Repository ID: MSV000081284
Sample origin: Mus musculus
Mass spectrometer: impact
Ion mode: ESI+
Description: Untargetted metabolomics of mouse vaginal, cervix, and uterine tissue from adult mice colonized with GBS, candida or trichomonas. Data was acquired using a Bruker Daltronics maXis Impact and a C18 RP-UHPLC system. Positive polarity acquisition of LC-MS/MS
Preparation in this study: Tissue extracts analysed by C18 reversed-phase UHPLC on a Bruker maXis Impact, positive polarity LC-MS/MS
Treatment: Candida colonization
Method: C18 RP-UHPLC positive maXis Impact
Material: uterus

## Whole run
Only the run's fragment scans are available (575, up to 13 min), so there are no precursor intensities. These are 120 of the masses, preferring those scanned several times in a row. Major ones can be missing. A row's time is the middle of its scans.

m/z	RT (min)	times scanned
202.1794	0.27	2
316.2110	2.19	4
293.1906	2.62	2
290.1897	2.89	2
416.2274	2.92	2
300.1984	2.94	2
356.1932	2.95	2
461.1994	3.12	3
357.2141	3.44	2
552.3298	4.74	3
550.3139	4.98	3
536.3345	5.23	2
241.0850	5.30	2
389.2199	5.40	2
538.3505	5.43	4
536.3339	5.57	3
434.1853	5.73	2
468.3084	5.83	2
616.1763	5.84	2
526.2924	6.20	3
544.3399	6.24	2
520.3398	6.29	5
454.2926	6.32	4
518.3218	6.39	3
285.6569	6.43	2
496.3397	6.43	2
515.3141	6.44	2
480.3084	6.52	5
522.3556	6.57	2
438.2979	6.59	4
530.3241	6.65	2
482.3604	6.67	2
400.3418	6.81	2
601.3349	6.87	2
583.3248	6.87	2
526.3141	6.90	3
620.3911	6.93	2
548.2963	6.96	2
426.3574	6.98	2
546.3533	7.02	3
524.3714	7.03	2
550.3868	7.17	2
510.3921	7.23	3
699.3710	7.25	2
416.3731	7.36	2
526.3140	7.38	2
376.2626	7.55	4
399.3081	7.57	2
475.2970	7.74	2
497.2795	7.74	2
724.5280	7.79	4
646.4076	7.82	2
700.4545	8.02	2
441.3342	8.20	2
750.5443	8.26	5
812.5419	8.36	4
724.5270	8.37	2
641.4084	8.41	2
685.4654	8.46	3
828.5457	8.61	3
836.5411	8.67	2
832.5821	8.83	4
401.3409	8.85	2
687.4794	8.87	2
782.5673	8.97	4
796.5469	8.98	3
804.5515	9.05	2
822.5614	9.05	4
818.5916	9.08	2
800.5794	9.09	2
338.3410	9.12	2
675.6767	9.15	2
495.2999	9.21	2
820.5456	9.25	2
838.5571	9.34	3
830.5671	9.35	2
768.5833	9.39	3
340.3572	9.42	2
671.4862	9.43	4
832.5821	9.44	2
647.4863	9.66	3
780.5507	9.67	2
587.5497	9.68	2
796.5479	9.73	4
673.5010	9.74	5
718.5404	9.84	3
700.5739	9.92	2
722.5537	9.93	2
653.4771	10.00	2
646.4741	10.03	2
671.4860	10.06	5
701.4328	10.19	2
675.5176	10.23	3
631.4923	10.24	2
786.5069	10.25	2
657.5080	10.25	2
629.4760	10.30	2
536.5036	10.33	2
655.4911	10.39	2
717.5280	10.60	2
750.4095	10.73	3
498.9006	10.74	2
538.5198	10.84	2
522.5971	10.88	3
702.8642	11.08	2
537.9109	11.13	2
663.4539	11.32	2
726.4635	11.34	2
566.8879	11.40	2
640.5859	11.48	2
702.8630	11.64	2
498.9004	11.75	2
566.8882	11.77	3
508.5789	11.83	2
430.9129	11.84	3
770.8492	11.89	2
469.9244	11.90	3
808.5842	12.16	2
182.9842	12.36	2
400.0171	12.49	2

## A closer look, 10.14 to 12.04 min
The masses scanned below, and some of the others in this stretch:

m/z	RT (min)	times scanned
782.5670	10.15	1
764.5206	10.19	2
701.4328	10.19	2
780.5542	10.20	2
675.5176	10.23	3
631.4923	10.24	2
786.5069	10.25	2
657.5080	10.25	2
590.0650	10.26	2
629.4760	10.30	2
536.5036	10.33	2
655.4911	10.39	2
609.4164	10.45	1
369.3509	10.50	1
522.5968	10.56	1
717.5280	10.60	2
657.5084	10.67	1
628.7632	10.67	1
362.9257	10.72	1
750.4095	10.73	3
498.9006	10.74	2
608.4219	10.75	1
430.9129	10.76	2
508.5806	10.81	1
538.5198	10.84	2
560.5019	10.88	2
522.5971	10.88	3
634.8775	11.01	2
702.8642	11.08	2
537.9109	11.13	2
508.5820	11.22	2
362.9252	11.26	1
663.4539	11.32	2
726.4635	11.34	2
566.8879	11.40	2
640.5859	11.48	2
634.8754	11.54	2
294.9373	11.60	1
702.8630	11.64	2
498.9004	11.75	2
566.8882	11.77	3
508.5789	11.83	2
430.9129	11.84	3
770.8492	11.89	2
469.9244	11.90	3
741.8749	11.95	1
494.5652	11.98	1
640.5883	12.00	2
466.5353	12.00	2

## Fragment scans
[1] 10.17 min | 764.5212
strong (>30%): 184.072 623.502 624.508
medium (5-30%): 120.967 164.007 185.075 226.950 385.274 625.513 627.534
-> Composition C43H75NO8P+; not identified further. Confidence 0.99.

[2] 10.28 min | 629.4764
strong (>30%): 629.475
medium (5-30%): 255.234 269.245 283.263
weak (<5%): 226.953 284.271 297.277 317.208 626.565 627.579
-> Best ion formula, uncertain: C37H66NaO6+. This scan alone may not settle the call.

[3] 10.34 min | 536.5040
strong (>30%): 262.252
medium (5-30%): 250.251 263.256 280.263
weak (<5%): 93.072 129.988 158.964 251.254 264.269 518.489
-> Peaks explained: 280.263 C18H34NO+, 262.252 C18H32N+. A weak lead: Cer 34:2;O2, C34H65NO3, [M+H]+. Confidence 0.54.

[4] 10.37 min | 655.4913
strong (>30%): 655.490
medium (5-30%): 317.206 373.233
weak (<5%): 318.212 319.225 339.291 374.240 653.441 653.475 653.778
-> Best ion formula, uncertain: C39H68NaO6+.

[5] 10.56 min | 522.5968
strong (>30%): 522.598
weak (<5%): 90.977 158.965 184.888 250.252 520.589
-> Composition C36H76N+; not identified further.

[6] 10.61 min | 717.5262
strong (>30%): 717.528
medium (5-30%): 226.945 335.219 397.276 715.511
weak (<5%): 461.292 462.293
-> Best ion formula, uncertain: C41H74NaO8+. This scan alone may not settle the call.

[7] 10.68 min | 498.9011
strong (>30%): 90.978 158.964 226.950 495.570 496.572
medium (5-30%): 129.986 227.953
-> Likely salt cluster ion. Confidence 0.80.

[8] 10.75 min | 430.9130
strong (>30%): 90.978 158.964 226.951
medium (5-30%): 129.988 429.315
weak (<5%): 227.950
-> Likely salt cluster ion. Confidence 0.84.

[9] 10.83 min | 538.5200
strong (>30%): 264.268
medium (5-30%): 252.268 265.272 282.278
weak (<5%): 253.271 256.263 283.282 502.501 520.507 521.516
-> Cer 18:1;O2/16:0, C34H67NO3, [M+H]+; ceramide by its class-specific fragments.

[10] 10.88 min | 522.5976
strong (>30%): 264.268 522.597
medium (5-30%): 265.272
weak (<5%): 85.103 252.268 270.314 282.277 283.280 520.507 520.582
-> Best ion formula, uncertain: C36H76N+.

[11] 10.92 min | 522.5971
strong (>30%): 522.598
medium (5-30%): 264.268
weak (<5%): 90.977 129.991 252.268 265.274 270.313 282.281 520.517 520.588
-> Composition C36H76N+; not identified further. This scan alone may not settle the call.

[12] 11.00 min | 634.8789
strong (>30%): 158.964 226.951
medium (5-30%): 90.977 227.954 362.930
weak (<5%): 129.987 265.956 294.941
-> Likely salt cluster ion. Confidence 0.80.

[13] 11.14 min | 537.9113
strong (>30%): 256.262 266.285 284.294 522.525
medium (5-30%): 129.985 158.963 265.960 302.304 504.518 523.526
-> Likely inorganic or metal-containing ion. This scan alone may not settle the call. Confidence 0.74.

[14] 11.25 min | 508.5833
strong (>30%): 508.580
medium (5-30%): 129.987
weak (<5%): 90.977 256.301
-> Likely inorganic or metal-containing ion. Confidence 0.80.

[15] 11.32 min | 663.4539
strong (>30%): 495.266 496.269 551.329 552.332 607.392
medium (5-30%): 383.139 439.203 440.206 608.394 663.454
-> Neutral losses: C4H8 (butene) to 607.392. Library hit: Tris(2,4-di-tert-butylphenyl)phosphate; C42H63O4P; [M+H]+; CC(C)(C)c1ccc(OP(=O)(Oc2ccc(C(C)(C)C)cc2C(C)(C)C)Oc2ccc(C(C)(C)C)cc2C(C)(C)C)c(C(C)(C)C)c1.

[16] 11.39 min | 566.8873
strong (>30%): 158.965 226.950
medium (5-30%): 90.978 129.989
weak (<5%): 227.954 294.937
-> Likely salt cluster ion. Confidence 0.80.

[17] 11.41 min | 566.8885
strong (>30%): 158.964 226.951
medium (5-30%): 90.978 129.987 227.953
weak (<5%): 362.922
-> Likely salt cluster ion. Confidence 0.80.

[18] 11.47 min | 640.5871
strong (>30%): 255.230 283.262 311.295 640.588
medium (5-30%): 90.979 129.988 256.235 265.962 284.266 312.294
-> Best ion formula, uncertain: C39H78NO5+.

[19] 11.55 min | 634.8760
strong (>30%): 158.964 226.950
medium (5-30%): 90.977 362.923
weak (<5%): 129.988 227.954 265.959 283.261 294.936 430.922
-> Likely salt cluster ion. Confidence 0.80.

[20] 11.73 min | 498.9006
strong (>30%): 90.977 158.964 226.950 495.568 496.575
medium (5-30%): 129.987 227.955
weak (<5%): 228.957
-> Likely salt cluster ion. Confidence 0.80.

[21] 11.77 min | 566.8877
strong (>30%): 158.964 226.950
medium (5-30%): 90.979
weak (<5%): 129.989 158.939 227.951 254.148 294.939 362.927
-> Likely salt cluster ion. Confidence 0.80.

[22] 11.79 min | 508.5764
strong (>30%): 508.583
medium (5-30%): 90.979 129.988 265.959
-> Likely inorganic or metal-containing ion. Confidence 0.80.

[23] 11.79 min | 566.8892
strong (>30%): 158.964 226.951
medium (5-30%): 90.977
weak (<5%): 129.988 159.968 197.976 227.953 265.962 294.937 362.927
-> Likely salt cluster ion. Confidence 0.80.

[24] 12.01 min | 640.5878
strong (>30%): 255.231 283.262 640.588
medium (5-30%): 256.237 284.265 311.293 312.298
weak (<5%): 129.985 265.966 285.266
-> Fragment formulas: 283.262 C18H35O2+, 255.231 C16H31O2+. Best ion formula, uncertain: C39H78NO5+.

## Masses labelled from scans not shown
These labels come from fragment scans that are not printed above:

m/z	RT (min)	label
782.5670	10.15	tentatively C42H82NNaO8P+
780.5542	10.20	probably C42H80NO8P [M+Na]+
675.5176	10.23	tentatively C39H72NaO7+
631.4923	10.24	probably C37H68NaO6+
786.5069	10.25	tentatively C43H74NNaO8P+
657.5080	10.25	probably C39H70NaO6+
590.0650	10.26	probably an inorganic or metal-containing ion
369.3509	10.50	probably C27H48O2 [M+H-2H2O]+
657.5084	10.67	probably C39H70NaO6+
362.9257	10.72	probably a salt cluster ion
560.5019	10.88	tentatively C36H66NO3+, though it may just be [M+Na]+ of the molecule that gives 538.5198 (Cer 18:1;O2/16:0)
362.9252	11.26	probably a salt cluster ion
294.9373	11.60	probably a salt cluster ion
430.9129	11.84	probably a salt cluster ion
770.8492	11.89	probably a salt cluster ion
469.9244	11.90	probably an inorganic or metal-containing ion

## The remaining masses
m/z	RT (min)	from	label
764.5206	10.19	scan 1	C43H75NO8P+
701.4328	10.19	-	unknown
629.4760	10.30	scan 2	tentatively C37H66NaO6+
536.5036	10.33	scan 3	tentatively Cer 34:2;O2, C34H65NO3 [M+H]+
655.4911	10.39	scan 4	tentatively C39H68NaO6+
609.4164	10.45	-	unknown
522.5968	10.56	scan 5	probably C36H76N+
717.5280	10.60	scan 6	tentatively C41H74NaO8+
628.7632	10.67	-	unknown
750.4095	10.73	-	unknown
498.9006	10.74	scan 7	probably a salt cluster ion
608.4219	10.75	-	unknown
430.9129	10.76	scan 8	probably a salt cluster ion
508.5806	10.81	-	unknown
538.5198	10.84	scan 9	Cer 18:1;O2/16:0, C34H67NO3 [M+H]+
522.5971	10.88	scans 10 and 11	tentatively C36H76N+
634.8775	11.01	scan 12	probably a salt cluster ion
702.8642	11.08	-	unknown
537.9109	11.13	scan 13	probably an inorganic or metal-containing ion
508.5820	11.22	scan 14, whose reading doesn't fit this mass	unknown
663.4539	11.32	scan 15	putatively Tris(2,4-di-tert-butylphenyl)phosphate, C42H63O4P [M+H]+, usually a lab contaminant
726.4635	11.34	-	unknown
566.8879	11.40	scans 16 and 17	probably a salt cluster ion
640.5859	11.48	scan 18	tentatively C39H78NO5+
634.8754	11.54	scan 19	probably a salt cluster ion
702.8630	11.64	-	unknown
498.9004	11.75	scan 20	probably a salt cluster ion
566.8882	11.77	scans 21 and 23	probably a salt cluster ion
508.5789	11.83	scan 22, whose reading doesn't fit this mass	unknown
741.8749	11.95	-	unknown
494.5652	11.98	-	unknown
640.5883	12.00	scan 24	tentatively C39H78NO5+
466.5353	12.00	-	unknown